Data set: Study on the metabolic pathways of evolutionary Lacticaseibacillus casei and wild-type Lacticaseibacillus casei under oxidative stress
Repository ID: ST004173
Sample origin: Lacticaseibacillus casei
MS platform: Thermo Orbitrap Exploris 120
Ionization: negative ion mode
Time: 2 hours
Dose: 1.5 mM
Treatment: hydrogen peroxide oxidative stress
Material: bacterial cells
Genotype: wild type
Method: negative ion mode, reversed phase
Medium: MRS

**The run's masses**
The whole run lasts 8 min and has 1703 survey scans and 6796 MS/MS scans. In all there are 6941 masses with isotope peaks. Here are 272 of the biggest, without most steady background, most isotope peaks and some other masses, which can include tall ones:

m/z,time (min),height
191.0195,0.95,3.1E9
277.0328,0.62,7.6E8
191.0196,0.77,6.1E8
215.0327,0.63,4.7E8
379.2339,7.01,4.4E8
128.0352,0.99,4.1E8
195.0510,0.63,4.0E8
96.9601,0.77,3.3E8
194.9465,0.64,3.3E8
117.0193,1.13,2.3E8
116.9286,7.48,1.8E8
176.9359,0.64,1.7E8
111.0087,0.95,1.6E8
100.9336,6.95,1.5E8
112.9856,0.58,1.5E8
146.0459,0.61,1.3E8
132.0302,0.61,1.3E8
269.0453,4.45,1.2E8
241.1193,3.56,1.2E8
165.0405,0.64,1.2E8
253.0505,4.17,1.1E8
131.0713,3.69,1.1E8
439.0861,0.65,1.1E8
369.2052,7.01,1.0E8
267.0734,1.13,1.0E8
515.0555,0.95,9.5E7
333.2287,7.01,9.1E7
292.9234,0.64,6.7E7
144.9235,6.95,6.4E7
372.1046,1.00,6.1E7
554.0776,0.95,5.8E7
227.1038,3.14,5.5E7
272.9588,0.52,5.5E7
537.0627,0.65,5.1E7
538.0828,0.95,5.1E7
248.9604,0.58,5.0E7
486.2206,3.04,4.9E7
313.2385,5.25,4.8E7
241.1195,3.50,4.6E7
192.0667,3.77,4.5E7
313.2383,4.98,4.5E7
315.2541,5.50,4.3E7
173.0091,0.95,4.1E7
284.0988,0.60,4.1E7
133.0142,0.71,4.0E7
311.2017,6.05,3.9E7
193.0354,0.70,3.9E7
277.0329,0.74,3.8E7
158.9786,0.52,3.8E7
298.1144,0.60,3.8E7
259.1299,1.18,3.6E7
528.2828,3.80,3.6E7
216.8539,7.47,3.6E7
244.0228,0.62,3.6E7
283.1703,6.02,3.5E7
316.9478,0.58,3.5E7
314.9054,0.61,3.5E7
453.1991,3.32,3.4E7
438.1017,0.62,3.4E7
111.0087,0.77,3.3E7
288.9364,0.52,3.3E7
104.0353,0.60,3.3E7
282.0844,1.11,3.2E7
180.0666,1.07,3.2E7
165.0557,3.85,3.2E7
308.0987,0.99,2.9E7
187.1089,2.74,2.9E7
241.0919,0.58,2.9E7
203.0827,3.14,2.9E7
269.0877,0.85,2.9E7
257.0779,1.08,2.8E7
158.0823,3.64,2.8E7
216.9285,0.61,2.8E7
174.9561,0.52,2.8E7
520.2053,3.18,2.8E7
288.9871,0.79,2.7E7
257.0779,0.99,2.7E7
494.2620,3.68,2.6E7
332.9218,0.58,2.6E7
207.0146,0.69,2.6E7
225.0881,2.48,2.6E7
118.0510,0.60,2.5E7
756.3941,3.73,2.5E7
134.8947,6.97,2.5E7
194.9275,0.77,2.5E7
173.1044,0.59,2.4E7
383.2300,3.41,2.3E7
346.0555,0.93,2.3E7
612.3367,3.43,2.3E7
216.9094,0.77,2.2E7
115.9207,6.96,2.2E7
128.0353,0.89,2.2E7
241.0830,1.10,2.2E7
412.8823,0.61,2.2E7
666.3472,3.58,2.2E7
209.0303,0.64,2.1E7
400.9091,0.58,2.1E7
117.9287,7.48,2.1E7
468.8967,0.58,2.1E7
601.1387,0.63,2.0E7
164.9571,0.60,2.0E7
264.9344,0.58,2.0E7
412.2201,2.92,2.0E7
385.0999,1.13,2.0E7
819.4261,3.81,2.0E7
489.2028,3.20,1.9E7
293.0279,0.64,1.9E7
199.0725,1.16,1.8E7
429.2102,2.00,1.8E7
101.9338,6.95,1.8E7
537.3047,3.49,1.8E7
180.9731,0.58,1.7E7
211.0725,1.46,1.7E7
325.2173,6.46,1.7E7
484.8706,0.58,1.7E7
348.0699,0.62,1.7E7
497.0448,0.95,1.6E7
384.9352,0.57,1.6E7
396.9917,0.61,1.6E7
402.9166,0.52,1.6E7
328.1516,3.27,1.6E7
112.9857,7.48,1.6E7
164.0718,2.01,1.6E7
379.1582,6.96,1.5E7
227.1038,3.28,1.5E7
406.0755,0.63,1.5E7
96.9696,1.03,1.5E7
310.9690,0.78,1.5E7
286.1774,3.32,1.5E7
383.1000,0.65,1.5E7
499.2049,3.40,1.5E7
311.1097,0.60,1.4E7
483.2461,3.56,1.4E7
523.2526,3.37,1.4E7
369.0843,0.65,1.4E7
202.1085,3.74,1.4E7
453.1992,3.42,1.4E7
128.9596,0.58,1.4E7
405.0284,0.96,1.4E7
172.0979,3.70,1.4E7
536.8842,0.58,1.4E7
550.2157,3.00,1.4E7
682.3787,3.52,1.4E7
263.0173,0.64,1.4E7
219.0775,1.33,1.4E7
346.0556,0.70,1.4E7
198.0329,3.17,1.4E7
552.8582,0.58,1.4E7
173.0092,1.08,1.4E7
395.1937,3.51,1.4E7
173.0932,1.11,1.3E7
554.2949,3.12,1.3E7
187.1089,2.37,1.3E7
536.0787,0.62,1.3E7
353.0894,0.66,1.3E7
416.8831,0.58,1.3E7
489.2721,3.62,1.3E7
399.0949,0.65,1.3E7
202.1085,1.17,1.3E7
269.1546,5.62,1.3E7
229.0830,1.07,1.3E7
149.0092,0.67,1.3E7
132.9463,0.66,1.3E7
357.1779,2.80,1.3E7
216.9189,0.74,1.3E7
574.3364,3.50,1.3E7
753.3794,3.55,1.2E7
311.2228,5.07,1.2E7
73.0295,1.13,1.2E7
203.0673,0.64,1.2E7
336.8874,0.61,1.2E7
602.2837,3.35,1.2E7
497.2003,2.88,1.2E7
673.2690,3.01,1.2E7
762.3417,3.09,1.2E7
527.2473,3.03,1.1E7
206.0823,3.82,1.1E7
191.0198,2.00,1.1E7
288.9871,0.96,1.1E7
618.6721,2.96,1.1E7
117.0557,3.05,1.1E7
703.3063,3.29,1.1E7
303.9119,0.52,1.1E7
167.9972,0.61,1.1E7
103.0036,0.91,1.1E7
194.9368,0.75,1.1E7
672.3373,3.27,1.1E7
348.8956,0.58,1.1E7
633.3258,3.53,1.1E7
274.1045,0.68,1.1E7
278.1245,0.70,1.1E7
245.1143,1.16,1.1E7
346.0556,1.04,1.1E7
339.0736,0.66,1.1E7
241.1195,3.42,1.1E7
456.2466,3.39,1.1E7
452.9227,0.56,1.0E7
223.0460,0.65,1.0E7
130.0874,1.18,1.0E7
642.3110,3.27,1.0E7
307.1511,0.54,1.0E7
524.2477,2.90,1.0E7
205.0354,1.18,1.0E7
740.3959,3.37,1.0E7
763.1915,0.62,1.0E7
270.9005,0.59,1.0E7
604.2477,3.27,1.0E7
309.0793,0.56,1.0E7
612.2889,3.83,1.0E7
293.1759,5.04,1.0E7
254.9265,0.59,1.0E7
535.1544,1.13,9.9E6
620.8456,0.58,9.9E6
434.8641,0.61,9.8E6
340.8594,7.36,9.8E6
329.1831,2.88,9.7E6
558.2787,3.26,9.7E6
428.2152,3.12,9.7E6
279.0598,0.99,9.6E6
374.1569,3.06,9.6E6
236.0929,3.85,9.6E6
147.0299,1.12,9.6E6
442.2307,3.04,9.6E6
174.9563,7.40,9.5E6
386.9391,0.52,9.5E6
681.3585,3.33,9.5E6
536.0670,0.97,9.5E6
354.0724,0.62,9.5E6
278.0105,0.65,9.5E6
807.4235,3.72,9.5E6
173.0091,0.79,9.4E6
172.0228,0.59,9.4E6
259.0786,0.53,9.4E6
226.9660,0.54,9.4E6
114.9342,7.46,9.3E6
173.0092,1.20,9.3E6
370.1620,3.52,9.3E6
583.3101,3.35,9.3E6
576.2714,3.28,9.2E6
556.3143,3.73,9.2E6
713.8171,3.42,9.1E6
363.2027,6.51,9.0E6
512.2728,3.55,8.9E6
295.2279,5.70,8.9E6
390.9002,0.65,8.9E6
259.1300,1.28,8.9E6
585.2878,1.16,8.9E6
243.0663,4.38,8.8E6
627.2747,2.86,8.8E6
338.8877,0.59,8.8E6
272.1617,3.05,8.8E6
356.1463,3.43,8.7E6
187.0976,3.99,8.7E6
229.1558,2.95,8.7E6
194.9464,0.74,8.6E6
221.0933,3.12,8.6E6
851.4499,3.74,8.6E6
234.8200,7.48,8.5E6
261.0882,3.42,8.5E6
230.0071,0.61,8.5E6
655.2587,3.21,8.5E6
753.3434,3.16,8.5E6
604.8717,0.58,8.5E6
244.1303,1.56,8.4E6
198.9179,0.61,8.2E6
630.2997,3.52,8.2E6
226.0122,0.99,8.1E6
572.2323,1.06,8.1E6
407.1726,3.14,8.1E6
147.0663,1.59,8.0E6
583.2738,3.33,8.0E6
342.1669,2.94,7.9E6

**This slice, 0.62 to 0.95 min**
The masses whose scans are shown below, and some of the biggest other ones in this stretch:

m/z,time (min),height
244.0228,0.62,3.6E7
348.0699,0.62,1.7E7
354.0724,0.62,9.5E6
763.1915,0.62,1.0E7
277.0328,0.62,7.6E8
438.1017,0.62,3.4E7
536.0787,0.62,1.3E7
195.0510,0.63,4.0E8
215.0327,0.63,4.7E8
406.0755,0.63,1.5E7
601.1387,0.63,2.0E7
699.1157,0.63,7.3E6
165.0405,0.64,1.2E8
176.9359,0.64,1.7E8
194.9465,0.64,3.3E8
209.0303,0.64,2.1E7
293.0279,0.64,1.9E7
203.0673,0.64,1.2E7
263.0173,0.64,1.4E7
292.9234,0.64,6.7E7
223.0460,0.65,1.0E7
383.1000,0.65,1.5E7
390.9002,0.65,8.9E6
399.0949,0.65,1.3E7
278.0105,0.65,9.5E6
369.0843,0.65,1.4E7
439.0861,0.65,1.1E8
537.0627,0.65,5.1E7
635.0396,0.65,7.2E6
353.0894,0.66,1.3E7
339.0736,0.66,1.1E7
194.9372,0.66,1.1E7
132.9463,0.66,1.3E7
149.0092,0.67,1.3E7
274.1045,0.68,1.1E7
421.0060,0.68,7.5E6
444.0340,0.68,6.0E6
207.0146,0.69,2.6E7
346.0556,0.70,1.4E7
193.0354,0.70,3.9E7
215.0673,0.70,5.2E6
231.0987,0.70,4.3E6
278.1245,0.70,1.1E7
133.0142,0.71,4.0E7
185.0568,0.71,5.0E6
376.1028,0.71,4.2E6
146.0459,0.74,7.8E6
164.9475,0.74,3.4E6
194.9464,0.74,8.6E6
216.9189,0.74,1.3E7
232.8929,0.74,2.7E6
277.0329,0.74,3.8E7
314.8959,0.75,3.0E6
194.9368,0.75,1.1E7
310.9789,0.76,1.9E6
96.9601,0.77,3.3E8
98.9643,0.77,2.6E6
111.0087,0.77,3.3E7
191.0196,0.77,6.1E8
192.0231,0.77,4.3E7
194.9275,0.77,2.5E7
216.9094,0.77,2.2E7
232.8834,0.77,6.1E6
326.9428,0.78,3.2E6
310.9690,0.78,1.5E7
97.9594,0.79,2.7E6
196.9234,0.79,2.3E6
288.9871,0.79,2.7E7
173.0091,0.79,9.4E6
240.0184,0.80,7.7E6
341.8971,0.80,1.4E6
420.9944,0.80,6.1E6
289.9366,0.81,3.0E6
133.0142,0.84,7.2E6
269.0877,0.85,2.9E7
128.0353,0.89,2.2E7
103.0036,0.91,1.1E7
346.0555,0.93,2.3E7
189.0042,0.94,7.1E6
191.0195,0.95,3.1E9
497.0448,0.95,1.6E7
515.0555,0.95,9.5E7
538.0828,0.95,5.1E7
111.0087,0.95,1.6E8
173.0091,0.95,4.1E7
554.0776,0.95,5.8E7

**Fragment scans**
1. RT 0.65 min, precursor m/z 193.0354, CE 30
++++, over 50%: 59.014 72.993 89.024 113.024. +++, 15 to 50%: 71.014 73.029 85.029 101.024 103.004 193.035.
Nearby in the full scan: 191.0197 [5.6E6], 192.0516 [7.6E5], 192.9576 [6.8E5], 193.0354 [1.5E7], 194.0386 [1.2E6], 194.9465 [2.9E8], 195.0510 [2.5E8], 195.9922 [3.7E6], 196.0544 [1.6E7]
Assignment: The ion is C6H9O7-. Confidence 1.00.
Peak formulas, by exact mass:
- m/z 59.014 C2H3O2-
- m/z 71.014 C3H3O2-
- m/z 72.993 C2HO3-
- m/z 73.029 C3H5O2-
- m/z 85.029 C4H5O2-
- m/z 89.024 C3H5O3-
- m/z 101.024 C4H5O3- (C2H4O4 lost)
- m/z 103.004 C3H3O4- (C3H6O3 lost)
- m/z 113.024 C5H5O3- (CH4O4 lost)
- m/z 193.035 C6H9O7- (precursor)

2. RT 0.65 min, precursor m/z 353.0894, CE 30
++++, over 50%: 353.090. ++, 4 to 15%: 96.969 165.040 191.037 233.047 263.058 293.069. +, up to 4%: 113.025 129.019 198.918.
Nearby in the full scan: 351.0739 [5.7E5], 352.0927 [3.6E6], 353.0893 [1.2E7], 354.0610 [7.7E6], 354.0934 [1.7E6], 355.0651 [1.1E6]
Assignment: Mass differences fit C2H4O2 to 293.069, C6H10O5 to 191.037. Small ions: 129.019 C5H5O4-, 113.025 C5H5O3-.

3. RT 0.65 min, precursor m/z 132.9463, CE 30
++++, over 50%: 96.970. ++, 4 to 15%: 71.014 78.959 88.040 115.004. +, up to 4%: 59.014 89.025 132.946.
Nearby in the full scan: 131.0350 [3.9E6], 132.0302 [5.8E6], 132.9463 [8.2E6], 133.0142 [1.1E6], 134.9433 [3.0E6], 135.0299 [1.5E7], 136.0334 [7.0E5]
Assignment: Reads as inorganic or metal-containing ion. Confidence 0.80.

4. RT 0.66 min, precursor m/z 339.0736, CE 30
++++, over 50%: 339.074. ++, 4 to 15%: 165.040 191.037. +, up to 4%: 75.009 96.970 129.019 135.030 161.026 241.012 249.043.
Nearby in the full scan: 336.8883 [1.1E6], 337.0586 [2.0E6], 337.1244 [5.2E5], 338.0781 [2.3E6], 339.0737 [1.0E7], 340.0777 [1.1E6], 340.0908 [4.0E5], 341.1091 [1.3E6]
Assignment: Small ions: 129.019 C5H5O4-, 75.009 C2H3O3-.

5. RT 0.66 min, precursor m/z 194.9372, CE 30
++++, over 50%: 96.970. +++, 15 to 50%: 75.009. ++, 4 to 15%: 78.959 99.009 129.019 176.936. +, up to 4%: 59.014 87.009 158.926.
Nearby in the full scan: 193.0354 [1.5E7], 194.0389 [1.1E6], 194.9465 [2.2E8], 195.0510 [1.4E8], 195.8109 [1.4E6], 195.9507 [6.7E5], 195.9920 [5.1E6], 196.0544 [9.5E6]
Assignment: Reads as salt cluster ion (H4O8SP-). Confidence 0.96. The spectrum may be mixed.

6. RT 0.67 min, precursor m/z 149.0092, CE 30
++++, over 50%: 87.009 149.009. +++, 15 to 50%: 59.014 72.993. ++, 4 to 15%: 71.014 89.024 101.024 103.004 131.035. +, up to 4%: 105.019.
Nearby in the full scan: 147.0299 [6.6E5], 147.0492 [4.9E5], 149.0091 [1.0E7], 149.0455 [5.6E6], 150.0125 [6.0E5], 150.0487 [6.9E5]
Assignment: [M-H]- of Tartaric acid (C4H6O6); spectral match. C(=O)(O)C(O)C(O)C(=O)O.
Peak formulas, by exact mass:
- m/z 59.014 C2H3O2- acetate or sugar cross-ring ion
- m/z 72.993 C2HO3- (C2H4O3 lost)
- m/z 87.009 C3H3O3- (CH2O3 lost)
- m/z 103.004 C3H3O4- (CH2O2 lost)
- m/z 105.019 C3H5O4- (CO2 lost)
- m/z 149.009 C4H5O6- (precursor)

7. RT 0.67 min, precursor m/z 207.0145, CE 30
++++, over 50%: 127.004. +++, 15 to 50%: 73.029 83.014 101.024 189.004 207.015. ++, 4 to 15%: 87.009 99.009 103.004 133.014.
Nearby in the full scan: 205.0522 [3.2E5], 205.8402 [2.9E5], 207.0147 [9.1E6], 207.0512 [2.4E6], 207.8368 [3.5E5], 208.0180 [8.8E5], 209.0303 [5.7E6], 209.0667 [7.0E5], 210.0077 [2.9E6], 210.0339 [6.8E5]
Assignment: Tentatively Hydroxycitric acid, O=C(O)CC(O)(C(=O)O)C(O)C(=O)O (C6H8O8, [M-H]-). Confidence 0.52. Likely class: Carboxylic acids and derivatives.
Peak formulas, by exact mass:
- m/z 73.029 C3H5O2-
- m/z 83.014 C4H3O2-
- m/z 87.009 C3H3O3-
- m/z 99.009 C4H3O3-
- m/z 101.024 C4H5O3-
- m/z 103.004 C3H3O4-
- m/z 127.004 C5H3O4- (CH4O4 lost)
- m/z 133.014 C4H5O5- (C2H2O3 lost)
- m/z 189.004 C6H5O7- (H2O lost)
- m/z 207.015 C6H7O8- (precursor)
Possible structures for C6H8O8 [M-H]- (probability):
- Hydroxycitric acid, O=C(O)CC(O)(C(=O)O)C(O)C(=O)O 52%
- 2,3-dihydroxypropane-1,1,3-tricarboxylic acid, O=C(O)C(O)C(O)C(C(=O)O)C(=O)O 4%
- 1,3-dihydroxypropane-1,2,3-tricarboxylic acid, O=C(O)C(O)C(C(=O)O)C(O)C(=O)O 4%
- O=C(O)C(O)C(O)C1(O)OC1C(=O)O 4%
- not listed 36%

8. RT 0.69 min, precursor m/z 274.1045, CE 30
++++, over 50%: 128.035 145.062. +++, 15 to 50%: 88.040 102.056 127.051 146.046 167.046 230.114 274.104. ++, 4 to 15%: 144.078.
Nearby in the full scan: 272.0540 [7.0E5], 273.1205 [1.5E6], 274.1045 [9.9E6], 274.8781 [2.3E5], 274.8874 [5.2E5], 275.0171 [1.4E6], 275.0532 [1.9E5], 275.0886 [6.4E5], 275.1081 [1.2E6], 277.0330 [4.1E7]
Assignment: Likely formula C10H17N3O6 ([M-H]-, ion C10H16N3O6-). Confidence 1.00.
Peak formulas, by exact mass:
- m/z 88.040 C3H6NO2-
- m/z 102.056 C4H8NO2-
- m/z 127.051 C5H7N2O2-
- m/z 128.035 C5H6NO3-
- m/z 144.078 C5H10N3O2-
- m/z 145.062 C5H9N2O3-
- m/z 146.046 C5H8NO4-
- m/z 167.046 C7H7N2O3-
- m/z 230.114 C9H16N3O4- (CO2 lost)
- m/z 274.104 C10H16N3O6- (precursor)
Possible structures for C10H17N3O6 [M-H]- (probability):
- Ala-Gly-Glu, CC(N)C(=O)NCC(=O)NC(CCC(=O)O)C(=O)O 18%
- Gly-Ala-Glu, CC(NC(=O)CN)C(=O)NC(CCC(=O)O)C(=O)O 4%
- not listed 78%

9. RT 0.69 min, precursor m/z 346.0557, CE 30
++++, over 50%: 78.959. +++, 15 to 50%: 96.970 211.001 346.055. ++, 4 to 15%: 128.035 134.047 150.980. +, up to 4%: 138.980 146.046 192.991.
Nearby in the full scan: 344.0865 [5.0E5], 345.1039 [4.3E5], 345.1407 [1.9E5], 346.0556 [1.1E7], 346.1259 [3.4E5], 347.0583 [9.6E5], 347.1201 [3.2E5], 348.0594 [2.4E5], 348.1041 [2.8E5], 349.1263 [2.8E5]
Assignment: The ion is C10H13N5O7P-. Confidence 1.00.
Peak formulas, by exact mass:
- m/z 78.959 O3P-
- m/z 96.970 H2O4P-
- m/z 128.035 C5H6NO3-
- m/z 134.047 C5H4N5-
- m/z 150.980 C3H4O5P-
- m/z 211.001 C5H8O7P-
- m/z 346.055 C10H13N5O7P- (precursor)

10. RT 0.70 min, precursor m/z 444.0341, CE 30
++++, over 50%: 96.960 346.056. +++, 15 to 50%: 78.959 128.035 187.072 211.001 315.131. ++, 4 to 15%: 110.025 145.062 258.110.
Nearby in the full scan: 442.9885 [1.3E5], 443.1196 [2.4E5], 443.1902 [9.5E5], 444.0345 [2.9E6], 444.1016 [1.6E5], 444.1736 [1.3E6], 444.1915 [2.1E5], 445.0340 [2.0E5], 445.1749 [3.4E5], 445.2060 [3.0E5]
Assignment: Small ions: 145.062 C5H9N2O3-, 128.035 C5H6NO3-, 110.025 C5H4NO2-.

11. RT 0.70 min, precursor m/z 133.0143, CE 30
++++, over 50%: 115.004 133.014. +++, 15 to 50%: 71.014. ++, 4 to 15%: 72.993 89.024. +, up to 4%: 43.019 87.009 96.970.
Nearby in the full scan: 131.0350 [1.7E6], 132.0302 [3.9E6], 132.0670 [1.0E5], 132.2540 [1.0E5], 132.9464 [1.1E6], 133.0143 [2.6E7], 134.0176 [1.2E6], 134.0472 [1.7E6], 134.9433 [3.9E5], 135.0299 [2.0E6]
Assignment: Malic acid, C4H6O5, [M-H]-, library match (level 2). SMILES O=C(O)CC(O)C(=O)O.
Peak formulas, by exact mass:
- m/z 43.019 C2H3O- (C2H2O4 lost)
- m/z 71.014 C3H3O2- (CH2O3 lost)
- m/z 72.993 C2HO3- (C2H4O2 lost)
- m/z 87.009 C3H3O3- (CH2O2 lost)
- m/z 89.024 C3H5O3- (CO2 lost)
- m/z 115.004 C4H3O4- (H2O lost)
- m/z 133.014 C4H5O5- (precursor)

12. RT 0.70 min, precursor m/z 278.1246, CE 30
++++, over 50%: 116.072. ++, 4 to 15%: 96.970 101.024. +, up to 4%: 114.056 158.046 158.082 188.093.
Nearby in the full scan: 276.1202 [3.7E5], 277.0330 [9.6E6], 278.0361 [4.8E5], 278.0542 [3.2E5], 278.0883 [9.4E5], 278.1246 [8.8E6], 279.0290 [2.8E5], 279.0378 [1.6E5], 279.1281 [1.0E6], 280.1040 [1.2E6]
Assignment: The ion is C11H20NO7-. Confidence 1.00.
Peak formulas, by exact mass:
- m/z 101.024 C4H5O3-
- m/z 116.072 C5H10NO2-

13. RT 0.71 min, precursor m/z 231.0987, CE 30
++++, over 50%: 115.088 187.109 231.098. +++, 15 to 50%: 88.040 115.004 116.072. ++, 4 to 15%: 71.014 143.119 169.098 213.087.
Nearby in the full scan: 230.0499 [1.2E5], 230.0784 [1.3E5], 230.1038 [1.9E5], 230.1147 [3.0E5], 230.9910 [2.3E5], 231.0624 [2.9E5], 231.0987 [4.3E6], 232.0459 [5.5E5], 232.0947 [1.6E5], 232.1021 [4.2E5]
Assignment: The ion is C9H15N2O5-. Confidence 1.00.
Peak formulas, by exact mass:
- m/z 71.014 C3H3O2-
- m/z 88.040 C3H6NO2-
- m/z 115.004 C4H3O4-
- m/z 115.088 C5H11N2O-
- m/z 116.072 C5H10NO2-
- m/z 143.119 C7H15N2O- (C2O4 lost)
- m/z 169.098 C8H13N2O2- (CH2O3 lost)
- m/z 187.109 C8H15N2O3- (CO2 lost)
- m/z 213.087 C9H13N2O4- (H2O lost)
- m/z 231.098 C9H15N2O5- (precursor)

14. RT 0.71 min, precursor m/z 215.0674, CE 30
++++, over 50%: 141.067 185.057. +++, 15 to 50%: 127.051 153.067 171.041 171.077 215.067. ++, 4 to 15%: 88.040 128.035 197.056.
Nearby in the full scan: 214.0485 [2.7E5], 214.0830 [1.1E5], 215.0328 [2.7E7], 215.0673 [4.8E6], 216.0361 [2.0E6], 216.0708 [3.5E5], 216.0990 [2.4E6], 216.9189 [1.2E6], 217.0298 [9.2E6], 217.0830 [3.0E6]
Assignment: Likely formula C8H12N2O5 ([M-H]-, ion C8H11N2O5-). Confidence 0.99.
Peak formulas, by exact mass:
- m/z 88.040 C3H6NO2-
- m/z 127.051 C5H7N2O2- (C3H4O3 lost)
- m/z 128.035 C5H6NO3- (C3H5NO2 lost)
- m/z 141.067 C6H9N2O2- (C2H2O3 lost)
- m/z 153.067 C7H9N2O2- (CH2O3 lost)
- m/z 171.041 C6H7N2O4- (C2H4O lost)
- m/z 171.077 C7H11N2O3- (CO2 lost)
- m/z 185.057 C7H9N2O4- (CH2O lost)
- m/z 197.056 C8H9N2O4- (H2O lost)
- m/z 215.067 C8H11N2O5- (precursor)
Possible structures for C8H12N2O5 [M-H]- (probability):
- O=C1CCC(C(=O)NC(CO)C(=O)O)N1 22%
- 3-[5-(hydroxymethyl)-3,6-dioxopiperazin-2-yl]propanoic acid, O=C(O)CCC1NC(=O)C(CO)NC1=O (in silico) 8%
- not listed 70%

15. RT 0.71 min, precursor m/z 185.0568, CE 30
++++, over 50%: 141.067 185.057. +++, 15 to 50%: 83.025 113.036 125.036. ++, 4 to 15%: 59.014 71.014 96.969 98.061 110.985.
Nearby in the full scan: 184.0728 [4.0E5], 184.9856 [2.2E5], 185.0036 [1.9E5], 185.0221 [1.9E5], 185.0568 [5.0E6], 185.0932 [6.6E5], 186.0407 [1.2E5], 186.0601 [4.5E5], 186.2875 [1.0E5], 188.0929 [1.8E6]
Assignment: The ion is C7H9N2O4-. Confidence 1.00. Likely class: Carboxylic acids and derivatives.
Peak formulas, by exact mass:
- m/z 59.014 C2H3O2-
- m/z 71.014 C3H3O2-
- m/z 83.025 C3H3N2O-
- m/z 98.061 C5H8NO- (C2HNO3 lost)
- m/z 113.036 C4H5N2O2- (C3H4O2 lost)
- m/z 125.036 C5H5N2O2- (C2H4O2 lost)
- m/z 141.067 C6H9N2O2- (CO2 lost)
- m/z 185.057 C7H9N2O4- (precursor)

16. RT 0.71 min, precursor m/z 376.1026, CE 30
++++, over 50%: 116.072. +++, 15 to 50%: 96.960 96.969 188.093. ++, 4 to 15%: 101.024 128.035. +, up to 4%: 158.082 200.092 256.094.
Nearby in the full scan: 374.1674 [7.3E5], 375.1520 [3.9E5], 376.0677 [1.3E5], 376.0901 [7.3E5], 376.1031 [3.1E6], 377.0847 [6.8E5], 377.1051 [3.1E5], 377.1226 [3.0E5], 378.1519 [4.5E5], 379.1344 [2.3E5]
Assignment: Small ions: 128.035 C5H6NO3-, 116.072 C5H10NO2-, 101.024 C4H5O3-.

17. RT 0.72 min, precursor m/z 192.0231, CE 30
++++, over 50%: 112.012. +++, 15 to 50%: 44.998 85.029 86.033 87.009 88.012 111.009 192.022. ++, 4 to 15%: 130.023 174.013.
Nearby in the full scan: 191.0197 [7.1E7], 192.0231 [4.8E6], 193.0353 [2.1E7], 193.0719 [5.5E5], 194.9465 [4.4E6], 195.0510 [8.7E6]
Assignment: Not annotated.

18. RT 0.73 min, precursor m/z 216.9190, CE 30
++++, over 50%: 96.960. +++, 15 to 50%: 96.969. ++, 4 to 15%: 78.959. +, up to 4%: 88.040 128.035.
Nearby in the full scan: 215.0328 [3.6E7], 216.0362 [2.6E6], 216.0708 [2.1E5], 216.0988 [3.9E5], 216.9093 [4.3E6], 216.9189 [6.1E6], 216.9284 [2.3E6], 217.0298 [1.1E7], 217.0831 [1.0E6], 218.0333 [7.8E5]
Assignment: Reads as inorganic or metal-containing ion. Confidence 0.80. The spectrum may be mixed.

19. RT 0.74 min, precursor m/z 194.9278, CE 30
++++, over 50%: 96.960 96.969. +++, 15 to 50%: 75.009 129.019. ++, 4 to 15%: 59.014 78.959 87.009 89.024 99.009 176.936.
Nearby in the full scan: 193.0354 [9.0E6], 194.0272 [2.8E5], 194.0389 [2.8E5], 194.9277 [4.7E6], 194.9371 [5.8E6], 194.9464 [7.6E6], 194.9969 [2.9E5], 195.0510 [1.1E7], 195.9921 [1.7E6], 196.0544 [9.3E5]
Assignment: Reads as inorganic or metal-containing ion. This scan alone may not settle the call. Confidence 0.78. The spectrum may be mixed.

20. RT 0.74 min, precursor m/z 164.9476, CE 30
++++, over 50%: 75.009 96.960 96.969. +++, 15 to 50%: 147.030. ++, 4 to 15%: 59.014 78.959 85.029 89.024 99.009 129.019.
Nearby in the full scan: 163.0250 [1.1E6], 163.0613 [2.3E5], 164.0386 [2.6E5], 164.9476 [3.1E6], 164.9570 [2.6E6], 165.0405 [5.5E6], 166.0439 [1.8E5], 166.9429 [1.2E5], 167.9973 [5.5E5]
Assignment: Unknown. The spectrum may be mixed.

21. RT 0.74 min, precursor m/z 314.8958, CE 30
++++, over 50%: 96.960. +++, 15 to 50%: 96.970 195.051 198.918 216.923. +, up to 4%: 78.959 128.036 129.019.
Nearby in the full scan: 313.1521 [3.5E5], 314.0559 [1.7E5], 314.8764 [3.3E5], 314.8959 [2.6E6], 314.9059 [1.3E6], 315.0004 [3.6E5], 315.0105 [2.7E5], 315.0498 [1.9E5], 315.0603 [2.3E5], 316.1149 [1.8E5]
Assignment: Reads as inorganic or metal-containing ion. Confidence 0.80. The spectrum may be mixed.

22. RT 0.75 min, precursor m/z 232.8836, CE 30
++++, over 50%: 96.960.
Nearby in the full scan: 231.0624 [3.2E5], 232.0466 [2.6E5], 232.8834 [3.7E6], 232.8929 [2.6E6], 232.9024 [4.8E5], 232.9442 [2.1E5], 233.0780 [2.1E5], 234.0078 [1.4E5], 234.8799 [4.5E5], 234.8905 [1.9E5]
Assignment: Reads as inorganic or metal-containing ion. This scan alone may not settle the call. Confidence 0.78.

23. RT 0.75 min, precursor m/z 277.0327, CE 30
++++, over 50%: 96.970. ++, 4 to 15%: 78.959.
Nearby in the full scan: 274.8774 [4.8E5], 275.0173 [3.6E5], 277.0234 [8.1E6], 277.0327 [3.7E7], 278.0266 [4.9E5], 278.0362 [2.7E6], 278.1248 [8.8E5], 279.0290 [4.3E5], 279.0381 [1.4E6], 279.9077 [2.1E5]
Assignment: The ion is C6H14O10P-. Confidence 0.96.
Peak formulas, by exact mass:
- m/z 78.959 O3P-
- m/z 96.970 H2O4P-

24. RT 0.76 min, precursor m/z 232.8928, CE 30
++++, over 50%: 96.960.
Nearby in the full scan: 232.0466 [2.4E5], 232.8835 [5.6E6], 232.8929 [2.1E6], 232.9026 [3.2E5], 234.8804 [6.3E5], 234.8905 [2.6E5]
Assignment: Reads as salt cluster ion (H3O8SPK-). This scan alone may not settle the call. Confidence 0.95. The spectrum may be mixed.

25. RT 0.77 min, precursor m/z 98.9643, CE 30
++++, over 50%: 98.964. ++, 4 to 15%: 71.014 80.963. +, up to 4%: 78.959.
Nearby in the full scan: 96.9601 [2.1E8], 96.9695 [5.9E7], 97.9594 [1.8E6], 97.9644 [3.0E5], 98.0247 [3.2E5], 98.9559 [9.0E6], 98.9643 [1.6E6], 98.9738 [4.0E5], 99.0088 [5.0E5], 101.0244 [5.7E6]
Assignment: Reads as inorganic or metal-containing ion. Confidence 0.80. The spectrum may be mixed.

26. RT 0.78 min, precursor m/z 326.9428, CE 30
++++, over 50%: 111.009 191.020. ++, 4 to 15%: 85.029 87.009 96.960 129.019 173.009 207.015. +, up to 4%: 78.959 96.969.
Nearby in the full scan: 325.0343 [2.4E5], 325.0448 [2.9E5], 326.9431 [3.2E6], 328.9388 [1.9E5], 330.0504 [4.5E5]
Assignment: Small ions: 111.009 C5H3O3-, 87.009 C3H3O3-, 85.029 C4H5O2-.

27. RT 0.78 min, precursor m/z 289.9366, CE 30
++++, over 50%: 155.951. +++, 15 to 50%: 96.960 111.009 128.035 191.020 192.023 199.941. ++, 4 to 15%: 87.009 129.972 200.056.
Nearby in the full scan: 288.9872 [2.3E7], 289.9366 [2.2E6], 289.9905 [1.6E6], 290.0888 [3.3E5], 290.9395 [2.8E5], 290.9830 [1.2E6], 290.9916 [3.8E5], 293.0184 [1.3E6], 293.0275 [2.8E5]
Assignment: Small ions: 87.009 C3H3O3-.

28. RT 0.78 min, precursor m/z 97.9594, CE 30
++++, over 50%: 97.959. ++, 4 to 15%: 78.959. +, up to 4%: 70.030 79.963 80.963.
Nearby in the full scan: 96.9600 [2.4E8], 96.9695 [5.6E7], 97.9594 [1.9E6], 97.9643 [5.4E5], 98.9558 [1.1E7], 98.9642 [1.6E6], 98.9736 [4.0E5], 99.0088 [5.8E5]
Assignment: Reads as inorganic or metal-containing ion. Confidence 0.80.

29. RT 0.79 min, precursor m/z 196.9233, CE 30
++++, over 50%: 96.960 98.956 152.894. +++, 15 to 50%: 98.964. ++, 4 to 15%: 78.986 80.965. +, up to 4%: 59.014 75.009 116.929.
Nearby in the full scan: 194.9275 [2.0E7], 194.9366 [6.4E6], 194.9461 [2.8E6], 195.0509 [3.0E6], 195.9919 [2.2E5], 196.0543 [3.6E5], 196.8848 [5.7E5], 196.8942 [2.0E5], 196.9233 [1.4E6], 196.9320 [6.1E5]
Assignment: Reads as inorganic or metal-containing ion. Confidence 0.80.

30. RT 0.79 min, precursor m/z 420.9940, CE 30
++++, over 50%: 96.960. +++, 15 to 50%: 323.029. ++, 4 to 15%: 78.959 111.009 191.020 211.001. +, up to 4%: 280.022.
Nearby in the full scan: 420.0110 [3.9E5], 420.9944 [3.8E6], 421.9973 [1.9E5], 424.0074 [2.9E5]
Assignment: Small ions: 111.009 C5H3O3-. Ranked ion formulas (unconfirmed): C14H14ClN2O7S2-, score 0.37.

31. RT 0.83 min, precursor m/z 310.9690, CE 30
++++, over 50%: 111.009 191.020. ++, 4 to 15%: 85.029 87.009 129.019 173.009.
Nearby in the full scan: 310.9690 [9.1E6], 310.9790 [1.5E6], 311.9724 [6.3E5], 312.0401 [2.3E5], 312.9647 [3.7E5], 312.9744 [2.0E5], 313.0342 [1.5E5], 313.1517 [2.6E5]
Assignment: The ion is C6H8NaO11S-. This ion alone may not settle the call. Much of the strong signal is not assigned to this ion.

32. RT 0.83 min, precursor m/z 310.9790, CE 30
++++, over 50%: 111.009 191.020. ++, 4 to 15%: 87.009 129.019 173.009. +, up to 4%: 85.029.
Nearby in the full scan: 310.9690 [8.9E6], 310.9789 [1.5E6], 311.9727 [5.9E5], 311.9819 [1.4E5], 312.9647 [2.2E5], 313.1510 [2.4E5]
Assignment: Small ions: 129.019 C5H5O4-, 111.009 C5H3O3-, 87.009 C3H3O3-. The spectrum may be mixed.

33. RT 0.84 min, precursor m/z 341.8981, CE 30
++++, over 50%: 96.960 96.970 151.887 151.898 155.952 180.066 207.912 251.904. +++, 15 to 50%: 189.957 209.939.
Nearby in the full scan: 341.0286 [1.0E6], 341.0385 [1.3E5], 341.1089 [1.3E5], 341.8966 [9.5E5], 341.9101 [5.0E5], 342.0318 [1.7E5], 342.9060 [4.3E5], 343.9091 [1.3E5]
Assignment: Reads as inorganic or metal-containing ion. Confidence 0.80.

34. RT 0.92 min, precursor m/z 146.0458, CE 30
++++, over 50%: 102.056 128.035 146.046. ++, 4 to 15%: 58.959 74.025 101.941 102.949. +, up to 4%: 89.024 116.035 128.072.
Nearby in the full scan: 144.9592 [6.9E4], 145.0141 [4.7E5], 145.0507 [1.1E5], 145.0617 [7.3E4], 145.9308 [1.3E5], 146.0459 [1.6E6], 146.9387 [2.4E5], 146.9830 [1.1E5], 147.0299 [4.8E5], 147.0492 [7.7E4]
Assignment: glutamic acid, C5H9NO4, [M-H]-, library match (level 2). SMILES NC(CCC(=O)O)C(=O)O.
Peak formulas, by exact mass:
- m/z 74.025 C2H4NO2- glycinate
- m/z 102.056 C4H8NO2- (CO2 lost)
- m/z 128.035 C5H6NO3- (H2O lost)
- m/z 146.046 C5H8NO4- (precursor)

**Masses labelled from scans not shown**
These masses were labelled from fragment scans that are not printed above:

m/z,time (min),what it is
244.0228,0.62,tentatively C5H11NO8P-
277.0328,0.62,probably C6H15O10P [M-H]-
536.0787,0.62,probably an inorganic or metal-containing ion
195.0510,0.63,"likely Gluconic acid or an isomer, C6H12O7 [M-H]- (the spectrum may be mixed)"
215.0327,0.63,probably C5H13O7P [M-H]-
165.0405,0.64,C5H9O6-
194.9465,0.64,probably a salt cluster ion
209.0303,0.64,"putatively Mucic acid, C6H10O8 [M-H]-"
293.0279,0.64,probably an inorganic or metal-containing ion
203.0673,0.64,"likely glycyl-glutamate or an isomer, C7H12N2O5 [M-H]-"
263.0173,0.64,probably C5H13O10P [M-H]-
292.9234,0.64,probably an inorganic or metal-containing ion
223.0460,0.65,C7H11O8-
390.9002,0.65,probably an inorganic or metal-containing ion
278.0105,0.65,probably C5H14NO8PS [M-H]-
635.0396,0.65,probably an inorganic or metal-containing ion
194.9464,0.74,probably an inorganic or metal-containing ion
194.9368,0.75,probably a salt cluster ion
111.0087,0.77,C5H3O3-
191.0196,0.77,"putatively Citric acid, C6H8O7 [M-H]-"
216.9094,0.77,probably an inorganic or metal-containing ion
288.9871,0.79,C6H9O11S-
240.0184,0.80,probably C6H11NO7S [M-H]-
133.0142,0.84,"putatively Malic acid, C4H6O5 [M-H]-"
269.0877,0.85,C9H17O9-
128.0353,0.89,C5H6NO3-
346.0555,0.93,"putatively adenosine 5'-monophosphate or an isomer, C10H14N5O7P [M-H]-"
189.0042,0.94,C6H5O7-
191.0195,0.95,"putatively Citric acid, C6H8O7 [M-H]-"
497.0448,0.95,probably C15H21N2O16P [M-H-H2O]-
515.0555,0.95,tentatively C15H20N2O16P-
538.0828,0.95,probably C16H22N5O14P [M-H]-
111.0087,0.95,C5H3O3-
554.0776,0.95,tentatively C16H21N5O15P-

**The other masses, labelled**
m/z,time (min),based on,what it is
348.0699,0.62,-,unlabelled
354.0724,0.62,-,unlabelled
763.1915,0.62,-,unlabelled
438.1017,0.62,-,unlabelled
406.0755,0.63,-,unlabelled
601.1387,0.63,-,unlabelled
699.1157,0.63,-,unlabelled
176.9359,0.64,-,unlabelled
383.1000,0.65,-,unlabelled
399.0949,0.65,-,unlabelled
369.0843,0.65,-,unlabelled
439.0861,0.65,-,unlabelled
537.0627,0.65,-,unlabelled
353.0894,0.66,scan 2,unlabelled
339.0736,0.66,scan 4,unlabelled
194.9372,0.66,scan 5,probably a salt cluster ion
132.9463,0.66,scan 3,probably an inorganic or metal-containing ion
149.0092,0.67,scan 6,"putatively Tartaric acid, C4H6O6 [M-H]-"
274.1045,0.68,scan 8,probably C10H17N3O6 [M-H]-
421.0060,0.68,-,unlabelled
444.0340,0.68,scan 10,unlabelled
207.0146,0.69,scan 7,"tentatively Hydroxycitric acid, C6H8O8 [M-H]-"
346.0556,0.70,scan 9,C10H13N5O7P-
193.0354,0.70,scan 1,C6H9O7-
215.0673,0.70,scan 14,probably C8H12N2O5 [M-H]-
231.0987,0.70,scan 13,C9H15N2O5-
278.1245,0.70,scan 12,C11H20NO7-
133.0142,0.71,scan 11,"putatively Malic acid, C4H6O5 [M-H]-"
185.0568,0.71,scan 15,C7H9N2O4-
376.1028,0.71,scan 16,unlabelled
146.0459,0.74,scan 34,"putatively glutamic acid, C5H9NO4 [M-H]-"
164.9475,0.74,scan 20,unlabelled
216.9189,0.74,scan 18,probably an inorganic or metal-containing ion
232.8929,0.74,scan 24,probably a salt cluster ion
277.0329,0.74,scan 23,C6H14O10P-
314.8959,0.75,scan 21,probably an inorganic or metal-containing ion
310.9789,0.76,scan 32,unlabelled
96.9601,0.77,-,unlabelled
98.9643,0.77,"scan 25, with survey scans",probably an isotope peak of 96.9601
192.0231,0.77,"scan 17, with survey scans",probably an isotope peak of 191.0196
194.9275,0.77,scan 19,probably an inorganic or metal-containing ion
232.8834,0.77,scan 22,probably an inorganic or metal-containing ion
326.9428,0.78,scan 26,unlabelled
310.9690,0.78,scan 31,probably C6H8NaO11S- (the spectrum may be mixed)
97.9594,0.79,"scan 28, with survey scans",probably an isotope peak of 96.9601
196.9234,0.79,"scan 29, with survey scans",probably an isotope peak of 194.9275
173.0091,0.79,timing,probably [M-H-H2O]- of the molecule that gives 191.0196 (putatively Citric acid)
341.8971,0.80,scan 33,probably an inorganic or metal-containing ion
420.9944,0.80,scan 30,unlabelled
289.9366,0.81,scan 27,unlabelled
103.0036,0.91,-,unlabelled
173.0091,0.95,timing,probably [M-H-H2O]- of the molecule that gives 191.0195 (putatively Citric acid)

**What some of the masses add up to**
- At 0.77 min, 2 masses probably come from one molecule, putatively Citric acid (C6H8O7): 191.0196 [M-H]- and 173.0091 [M-H-H2O]-.
- At 0.95 min, 2 masses probably come from one molecule, putatively Citric acid (C6H8O7): 191.0195 [M-H]- and 173.0091 [M-H-H2O]-.